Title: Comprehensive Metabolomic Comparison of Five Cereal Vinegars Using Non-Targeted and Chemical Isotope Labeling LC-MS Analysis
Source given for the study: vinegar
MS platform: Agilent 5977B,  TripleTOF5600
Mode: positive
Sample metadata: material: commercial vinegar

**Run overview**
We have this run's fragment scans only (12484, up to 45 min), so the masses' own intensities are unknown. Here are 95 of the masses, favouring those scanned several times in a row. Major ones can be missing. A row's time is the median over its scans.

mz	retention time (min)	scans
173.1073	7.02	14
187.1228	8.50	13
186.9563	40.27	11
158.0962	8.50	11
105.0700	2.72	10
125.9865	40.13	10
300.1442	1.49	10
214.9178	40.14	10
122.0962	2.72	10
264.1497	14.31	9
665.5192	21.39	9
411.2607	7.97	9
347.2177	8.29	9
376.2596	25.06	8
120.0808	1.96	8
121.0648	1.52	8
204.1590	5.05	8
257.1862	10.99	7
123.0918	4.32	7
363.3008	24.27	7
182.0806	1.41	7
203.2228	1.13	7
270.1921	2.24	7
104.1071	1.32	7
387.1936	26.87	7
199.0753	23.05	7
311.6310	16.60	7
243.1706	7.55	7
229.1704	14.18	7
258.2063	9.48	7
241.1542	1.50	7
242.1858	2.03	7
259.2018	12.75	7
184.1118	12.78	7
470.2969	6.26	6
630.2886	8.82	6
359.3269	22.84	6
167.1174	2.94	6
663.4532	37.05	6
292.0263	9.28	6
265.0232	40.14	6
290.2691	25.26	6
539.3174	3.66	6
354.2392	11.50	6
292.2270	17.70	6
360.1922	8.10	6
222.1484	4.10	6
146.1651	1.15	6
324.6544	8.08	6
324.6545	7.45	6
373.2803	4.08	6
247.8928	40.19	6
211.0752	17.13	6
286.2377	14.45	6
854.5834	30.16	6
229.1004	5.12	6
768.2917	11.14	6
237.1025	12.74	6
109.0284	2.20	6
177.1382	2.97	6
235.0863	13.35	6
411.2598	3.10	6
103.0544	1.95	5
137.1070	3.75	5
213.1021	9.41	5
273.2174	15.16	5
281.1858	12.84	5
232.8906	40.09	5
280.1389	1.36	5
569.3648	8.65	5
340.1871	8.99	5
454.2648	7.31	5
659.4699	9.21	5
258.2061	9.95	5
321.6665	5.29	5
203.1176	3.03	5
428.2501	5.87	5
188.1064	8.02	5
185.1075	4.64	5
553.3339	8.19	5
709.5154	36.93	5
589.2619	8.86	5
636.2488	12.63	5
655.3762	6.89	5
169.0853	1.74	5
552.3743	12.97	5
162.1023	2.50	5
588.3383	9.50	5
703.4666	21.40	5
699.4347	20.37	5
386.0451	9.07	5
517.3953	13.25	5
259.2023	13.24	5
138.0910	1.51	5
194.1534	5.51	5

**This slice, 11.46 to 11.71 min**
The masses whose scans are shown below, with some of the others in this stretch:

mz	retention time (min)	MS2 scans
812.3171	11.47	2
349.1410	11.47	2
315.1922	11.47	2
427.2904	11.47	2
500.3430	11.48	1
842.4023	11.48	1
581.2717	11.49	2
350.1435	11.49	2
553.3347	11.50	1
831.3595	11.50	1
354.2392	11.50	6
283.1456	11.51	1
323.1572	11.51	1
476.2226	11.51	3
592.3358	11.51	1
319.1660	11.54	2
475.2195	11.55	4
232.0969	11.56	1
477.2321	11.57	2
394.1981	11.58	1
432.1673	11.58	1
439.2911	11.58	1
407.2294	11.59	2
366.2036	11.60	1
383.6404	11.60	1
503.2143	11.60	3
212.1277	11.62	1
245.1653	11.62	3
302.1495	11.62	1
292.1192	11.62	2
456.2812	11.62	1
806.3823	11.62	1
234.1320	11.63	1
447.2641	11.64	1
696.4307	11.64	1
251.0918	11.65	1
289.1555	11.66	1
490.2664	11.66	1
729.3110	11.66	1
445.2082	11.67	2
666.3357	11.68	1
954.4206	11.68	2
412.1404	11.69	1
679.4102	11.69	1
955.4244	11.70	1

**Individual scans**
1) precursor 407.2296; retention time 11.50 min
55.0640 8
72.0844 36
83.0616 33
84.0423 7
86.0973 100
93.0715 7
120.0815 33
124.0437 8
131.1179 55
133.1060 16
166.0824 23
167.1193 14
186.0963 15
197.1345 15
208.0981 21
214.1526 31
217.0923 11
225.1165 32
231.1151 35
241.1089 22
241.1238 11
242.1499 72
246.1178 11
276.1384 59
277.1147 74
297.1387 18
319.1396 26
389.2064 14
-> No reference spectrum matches. No confident formula. Small ions: 120.0815 C8H10N+, 86.0973 C5H12N+, 83.0616 C4H7N2+. Often a marker: 120.0815 (phenylalanine immonium), 86.0973 (leucine or isoleucine immonium); isomers are possible.

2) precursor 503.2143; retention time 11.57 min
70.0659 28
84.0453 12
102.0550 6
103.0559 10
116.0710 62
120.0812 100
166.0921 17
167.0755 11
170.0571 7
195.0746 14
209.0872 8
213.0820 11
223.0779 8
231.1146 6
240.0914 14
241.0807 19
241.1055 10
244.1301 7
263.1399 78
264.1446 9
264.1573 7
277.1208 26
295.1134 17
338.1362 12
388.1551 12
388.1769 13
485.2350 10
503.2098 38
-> Ion C24H31N4O8+, likely [M+H]+ of C24H30N4O8; structure open. (p = 0.92).
Structure candidates, most likely first:
- O=C(O)CCC(NC(=O)C1CCC(=O)N1)C(=O)NC(Cc1ccccc1)C(=O)N1CCCC1C(=O)O as [M+H]+ (in silico), p=0.14
- NC(CCC(=O)O)C(=O)NC(CCC(=O)O)C(=O)NC(Cc1ccccc1)C(=O)N1CCCC1C(=O)O as [M+H-H2O]+ (in silico), p=0.04
- not listed, p=0.82
Fragment ions:
- 70.0659 C4H8N+
- 84.0453 C4H6NO+
- 102.0550 C4H8NO2+
- 116.0710 C5H10NO2+
- 120.0812 C8H10N+
- 170.0571 C6H8N3O3+
- 209.0872 C5H13N4O5+
- 213.0820 C4H13N4O6+
- 231.1146 C13H15N2O2+
- 241.0807 C10H13N2O5+
- 244.1301 C10H18N3O4+
- 263.1399 C14H19N2O3+
- 388.1551 C22H20N4O3+•
- 388.1769 C21H26NO6+
- 503.2098 precursor

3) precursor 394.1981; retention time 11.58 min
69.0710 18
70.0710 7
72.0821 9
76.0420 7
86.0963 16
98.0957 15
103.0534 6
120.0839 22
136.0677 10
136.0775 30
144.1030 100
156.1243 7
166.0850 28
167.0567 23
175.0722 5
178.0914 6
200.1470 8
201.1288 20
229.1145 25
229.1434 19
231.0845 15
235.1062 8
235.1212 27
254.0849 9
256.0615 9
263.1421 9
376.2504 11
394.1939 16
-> Ion C19H28N3O6+, likely [M+H]+ of C19H27N3O6; structure open. A better scan would help confirm this. (p = 0.91).
Fragment ions:
- 69.0710 C5H9+
- 86.0963 C5H12N+
- 98.0957 C6H12N+
- 103.0534 C8H7+
- 144.1030 C7H14NO2+
- 167.0567 C8H9NO3+•
- 175.0722 C6H11N2O4+
- 201.1288 C14H17O+
- 229.1434 C12H21O4+
- 231.0845 C8H13N3O5+•
- 235.1062 C12H15N2O3+
- 235.1212 C13H17NO3+•
- 394.1939 precursor

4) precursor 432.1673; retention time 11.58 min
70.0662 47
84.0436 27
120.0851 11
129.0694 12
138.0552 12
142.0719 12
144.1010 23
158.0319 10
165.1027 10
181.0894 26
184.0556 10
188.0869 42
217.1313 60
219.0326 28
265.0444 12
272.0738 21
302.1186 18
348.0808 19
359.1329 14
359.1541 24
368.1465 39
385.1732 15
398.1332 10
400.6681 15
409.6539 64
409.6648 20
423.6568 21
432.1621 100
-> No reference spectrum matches. No confident formula. Small ions: 129.0694 C10H9+, 70.0662 C4H8N+. Often a marker: 70.0662 (proline immonium); isomers are possible.

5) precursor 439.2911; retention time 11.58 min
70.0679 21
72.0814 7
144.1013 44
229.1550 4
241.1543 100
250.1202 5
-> Ion C22H39N4O5+, likely [M+H]+ of C22H38N4O5; structure open. (p = 0.96). Class: Carboxylic acids and derivatives.
Structure candidates for C22H38N4O5 [M+H]+, most likely first:
- CCOC(=O)C1CCCN1C(=O)C1CCCN1C(=O)C(NC(=O)C(N)C(C)C)C(C)C (in silico), p=0.15
- not listed, p=0.85
Fragment ions:
- 72.0814 C4H10N+
- 144.1013 C7H14NO2+
- 229.1550 C11H21N2O3+
- 241.1543 C12H21N2O3+

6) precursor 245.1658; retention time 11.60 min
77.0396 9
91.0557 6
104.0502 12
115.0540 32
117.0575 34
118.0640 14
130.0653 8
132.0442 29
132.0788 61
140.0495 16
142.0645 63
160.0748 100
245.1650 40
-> Ion C15H21N2O+, likely [M+H]+ of C15H20N2O; structure open. (p = 0.99).
Structure candidates for C15H20N2O [M+H]+, most likely first:
- 2'-(2-methylpropyl)spiro[1H-indole-3,3'-pyrrolidine]-2-one, CC(C)CC1NCCC12C(=O)Nc1ccccc12 (in silico), p=0.08
- 2'-tert-butylspiro[1H-indole-3,3'-pyrrolidine]-2-one, CC(C)(C)C1NCCC12C(=O)Nc1ccccc12, p=0.06
- not listed, p=0.86
Fragment ions:
- 77.0396 C6H5+
- 104.0502 C7H6N+
- 115.0540 C9H7+
- 117.0575 C8H7N+•
- 118.0640 C8H8N+
- 130.0653 C9H8N+
- 132.0442 C8H6NO+
- 142.0645 C10H8N+
- 160.0748 C10H10NO+ loss of C5H11N
- 245.1650 precursor

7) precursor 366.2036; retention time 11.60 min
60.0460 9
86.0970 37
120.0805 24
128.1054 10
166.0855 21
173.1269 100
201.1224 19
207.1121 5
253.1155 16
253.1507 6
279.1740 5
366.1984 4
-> The ion is C18H28N3O5+.

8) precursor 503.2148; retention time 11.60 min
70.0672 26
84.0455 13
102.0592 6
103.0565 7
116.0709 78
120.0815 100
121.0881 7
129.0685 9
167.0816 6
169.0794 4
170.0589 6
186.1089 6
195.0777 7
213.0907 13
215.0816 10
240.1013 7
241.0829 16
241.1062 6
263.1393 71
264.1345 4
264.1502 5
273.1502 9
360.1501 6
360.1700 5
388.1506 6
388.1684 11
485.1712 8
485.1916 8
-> Ion C24H31N4O8+, likely [M+H]+ of C24H30N4O8; structure open. (p = 0.93). Class: Polypeptides.
Structure candidates, most likely first:
- O=C(O)CCC(NC(=O)C1CCC(=O)N1)C(=O)NC(Cc1ccccc1)C(=O)N1CCCC1C(=O)O as [M+H]+ (in silico), p=0.14
- NC(CCC(=O)O)C(=O)NC(CCC(=O)O)C(=O)NC(Cc1ccccc1)C(=O)N1CCCC1C(=O)O as [M+H-H2O]+ (in silico), p=0.04
- not listed, p=0.82
Fragment ions:
- 84.0455 C4H6NO+
- 116.0709 C5H10NO2+
- 120.0815 C8H10N+
- 167.0816 C8H11N2O2+
- 195.0777 C9H11N2O3+
- 213.0907 C14H13O2+
- 215.0816 C12H11N2O2+
- 240.1013 C15H14NO2+
- 241.0829 C10H13N2O5+
- 241.1062 C12H17O5+
- 263.1393 C14H19N2O3+
- 264.1345 C13H18N3O3+
- 264.1502 C17H18N3+
- 273.1502 C17H21O3+
- 360.1700 C22H22N3O2+
- 388.1506 C19H22N3O6+
- 388.1684 C23H22N3O3+

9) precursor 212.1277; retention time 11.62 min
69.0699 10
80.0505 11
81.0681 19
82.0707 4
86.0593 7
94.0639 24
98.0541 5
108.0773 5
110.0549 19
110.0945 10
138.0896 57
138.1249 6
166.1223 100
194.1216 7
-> Tentative composition C11H18NO3+. A better scan would help confirm this.

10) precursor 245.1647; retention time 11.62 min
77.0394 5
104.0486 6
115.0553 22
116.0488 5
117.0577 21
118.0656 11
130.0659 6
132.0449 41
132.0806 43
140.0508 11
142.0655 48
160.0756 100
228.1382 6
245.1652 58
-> Ion C15H21N2O+, likely [M+H]+ of C15H20N2O; structure open. (p = 0.99).
Structure candidates for C15H20N2O [M+H]+, most likely first:
- 2'-(2-methylpropyl)spiro[1H-indole-3,3'-pyrrolidine]-2-one, CC(C)CC1NCCC12C(=O)Nc1ccccc12 (in silico), p=0.08
- 2'-tert-butylspiro[1H-indole-3,3'-pyrrolidine]-2-one, CC(C)(C)C1NCCC12C(=O)Nc1ccccc12, p=0.06
- not listed, p=0.86
Fragment ions:
- 77.0394 C6H5+
- 104.0486 C7H6N+
- 115.0553 C9H7+
- 116.0488 C8H6N+
- 117.0577 C8H7N+•
- 118.0656 C8H8N+
- 130.0659 C9H8N+
- 132.0449 C8H6NO+
- 132.0806 C9H10N+
- 142.0655 C10H8N+
- 160.0756 C10H10NO+ loss of C5H11N
- 228.1382 C15H18NO+ loss of NH3
- 245.1652 precursor

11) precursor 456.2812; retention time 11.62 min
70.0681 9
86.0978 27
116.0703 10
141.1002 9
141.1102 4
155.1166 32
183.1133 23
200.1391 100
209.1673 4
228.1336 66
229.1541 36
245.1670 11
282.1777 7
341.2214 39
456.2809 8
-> Ion C21H38N5O6+, likely [M+H]+ of C21H37N5O6; structure open. (p = 0.97).
Fragment ions:
- 116.0703 C5H10NO2+
- 183.1133 C9H15N2O2+
- 200.1391 C9H18N3O2+
- 228.1336 C10H18N3O3+
- 229.1541 C11H21N2O3+
- 282.1777 C9H24N5O5+
- 456.2809 precursor

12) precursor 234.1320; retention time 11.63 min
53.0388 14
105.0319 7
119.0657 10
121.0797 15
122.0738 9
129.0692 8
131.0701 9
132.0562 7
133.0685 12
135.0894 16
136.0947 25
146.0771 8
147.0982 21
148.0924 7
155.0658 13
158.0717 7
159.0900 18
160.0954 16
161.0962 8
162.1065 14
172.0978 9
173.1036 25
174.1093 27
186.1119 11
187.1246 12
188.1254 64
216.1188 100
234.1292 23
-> The ion is C13H17N2O2+. The selected precursor is its M+1 isotope peak.

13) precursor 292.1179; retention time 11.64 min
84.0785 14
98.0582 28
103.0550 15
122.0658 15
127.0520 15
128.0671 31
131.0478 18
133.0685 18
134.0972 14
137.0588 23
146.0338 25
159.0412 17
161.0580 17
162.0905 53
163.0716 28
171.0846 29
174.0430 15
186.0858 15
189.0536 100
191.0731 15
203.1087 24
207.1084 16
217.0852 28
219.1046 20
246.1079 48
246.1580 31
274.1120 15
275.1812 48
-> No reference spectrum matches. No confident formula. Neutral losses: C2H5NO2 to 217.0852. Small ions: 134.0972 C9H12N+, 103.0550 C8H7+.

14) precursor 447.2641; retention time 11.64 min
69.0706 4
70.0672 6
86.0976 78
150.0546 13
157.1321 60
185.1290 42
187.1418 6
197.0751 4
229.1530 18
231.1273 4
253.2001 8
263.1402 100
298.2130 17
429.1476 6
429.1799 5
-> Tentative composition C20H39N4O5S+. (p = 0.54).
Fragment ions:
- 69.0706 C5H9+
- 86.0976 C5H12N+
- 150.0546 C8H8NO2+
- 185.1290 C9H17N2O2+
- 197.0751 C9H13N2OS+
- 229.1530 C11H21N2O3+
- 231.1273 C9H19N4OS+
- 253.2001 C16H29S+
- 298.2130 C15H28N3O3+

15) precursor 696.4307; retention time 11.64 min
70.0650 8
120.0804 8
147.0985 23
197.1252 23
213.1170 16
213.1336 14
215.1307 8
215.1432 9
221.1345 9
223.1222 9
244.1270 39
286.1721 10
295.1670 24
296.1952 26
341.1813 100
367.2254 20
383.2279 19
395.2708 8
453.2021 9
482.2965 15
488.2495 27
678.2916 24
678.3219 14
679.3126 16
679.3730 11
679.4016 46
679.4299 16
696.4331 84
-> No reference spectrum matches. No confident formula. Neutral losses: NH3 to 679.4016. Small ions: 120.0804 C8H10N+, 70.0650 C4H8N+.

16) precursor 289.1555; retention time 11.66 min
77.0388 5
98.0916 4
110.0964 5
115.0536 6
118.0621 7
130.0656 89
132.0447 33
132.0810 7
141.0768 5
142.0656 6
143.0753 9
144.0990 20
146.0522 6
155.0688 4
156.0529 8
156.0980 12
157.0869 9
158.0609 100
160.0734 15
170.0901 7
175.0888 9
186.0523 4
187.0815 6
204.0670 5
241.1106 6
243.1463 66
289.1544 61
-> Ion C16H21N2O3+, likely [M+H]+ of C16H20N2O3; structure open. (p = 0.77).
Fragment ions:
- 77.0388 C6H5+
- 110.0964 C7H12N+
- 115.0536 C9H7+
- 130.0656 C9H8N+
- 132.0447 C8H6NO+
- 132.0810 C9H10N+
- 142.0656 C10H8N+
- 157.0869 C8H13O3+
- 158.0609 C10H8NO+
- 204.0670 C11H10NO3+ loss of C5H11N
- 289.1544 precursor

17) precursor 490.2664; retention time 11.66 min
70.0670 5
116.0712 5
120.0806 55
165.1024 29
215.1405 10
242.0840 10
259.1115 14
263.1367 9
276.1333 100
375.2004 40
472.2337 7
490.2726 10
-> Ion C24H36N5O6+, likely [M+H]+ of C24H35N5O6; structure open. (p = 0.98).
Structure candidates for C24H35N5O6 [M+H]+, most likely first:
- CC(C)C(NC(=O)C(CCC(N)=O)NC(=O)C(N)Cc1ccccc1)C(=O)N1CCCC1C(=O)O (in silico), p=0.17
- not listed, p=0.83
Fragment ions:
- 116.0712 C5H10NO2+
- 120.0806 C8H10N+
- 165.1024 C9H13N2O+
- 215.1405 C10H19N2O3+
- 259.1115 C19H15O+
- 276.1333 C14H18N3O3+
- 375.2004 C19H27N4O4+

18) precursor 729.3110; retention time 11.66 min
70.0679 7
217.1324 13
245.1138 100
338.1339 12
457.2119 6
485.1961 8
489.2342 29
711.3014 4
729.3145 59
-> Ion C34H45N6O12+, likely [M+H]+ of C34H44N6O12; structure open. (p = 0.71).
Fragment ions:
- 338.1339 C15H20N3O6+
- 711.3014 C34H43N6O11+ loss of H2O
- 729.3145 precursor

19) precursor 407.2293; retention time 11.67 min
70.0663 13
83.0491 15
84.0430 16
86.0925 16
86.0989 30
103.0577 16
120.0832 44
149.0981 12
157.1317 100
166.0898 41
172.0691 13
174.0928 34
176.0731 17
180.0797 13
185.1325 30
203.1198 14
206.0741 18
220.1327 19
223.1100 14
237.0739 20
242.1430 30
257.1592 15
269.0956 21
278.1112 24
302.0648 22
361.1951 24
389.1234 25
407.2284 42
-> Tentative composition C20H31N4O5+. This ion alone may not settle the call.

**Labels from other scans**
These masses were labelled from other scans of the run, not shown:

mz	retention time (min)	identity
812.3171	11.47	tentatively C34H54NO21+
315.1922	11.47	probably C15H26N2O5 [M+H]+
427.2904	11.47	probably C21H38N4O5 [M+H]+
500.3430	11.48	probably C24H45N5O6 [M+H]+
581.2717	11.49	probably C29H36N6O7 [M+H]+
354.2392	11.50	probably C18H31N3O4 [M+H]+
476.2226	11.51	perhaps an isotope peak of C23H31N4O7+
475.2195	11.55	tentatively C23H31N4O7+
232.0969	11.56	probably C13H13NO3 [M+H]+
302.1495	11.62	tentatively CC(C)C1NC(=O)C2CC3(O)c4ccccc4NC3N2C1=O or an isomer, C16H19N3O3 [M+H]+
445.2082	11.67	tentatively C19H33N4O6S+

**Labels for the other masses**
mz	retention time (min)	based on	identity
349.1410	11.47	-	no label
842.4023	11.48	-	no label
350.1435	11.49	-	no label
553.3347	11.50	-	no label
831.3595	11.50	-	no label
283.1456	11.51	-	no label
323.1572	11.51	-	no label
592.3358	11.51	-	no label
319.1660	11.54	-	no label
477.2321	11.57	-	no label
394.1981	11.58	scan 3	probably C19H27N3O6 [M+H]+
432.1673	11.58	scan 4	no label
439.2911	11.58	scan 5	probably C22H38N4O5 [M+H]+
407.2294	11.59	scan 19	tentatively C20H31N4O5+
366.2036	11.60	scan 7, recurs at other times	probably C18H28N3O5+ (perhaps background, or a peak's tail)
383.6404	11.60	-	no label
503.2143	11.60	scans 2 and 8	probably C24H30N4O8 [M+H]+
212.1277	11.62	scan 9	tentatively C11H18NO3+
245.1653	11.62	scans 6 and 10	probably C15H20N2O [M+H]+
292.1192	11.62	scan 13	no label
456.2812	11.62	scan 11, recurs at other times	probably C21H37N5O6 [M+H]+ (perhaps background, or a peak's tail)
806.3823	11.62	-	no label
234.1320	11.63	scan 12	perhaps an isotope peak of C13H17N2O2+
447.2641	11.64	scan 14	tentatively C20H39N4O5S+
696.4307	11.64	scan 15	no label
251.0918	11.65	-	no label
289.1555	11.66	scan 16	probably C16H20N2O3 [M+H]+
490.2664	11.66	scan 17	probably C24H35N5O6 [M+H]+
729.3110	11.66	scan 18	probably C34H44N6O12 [M+H]+
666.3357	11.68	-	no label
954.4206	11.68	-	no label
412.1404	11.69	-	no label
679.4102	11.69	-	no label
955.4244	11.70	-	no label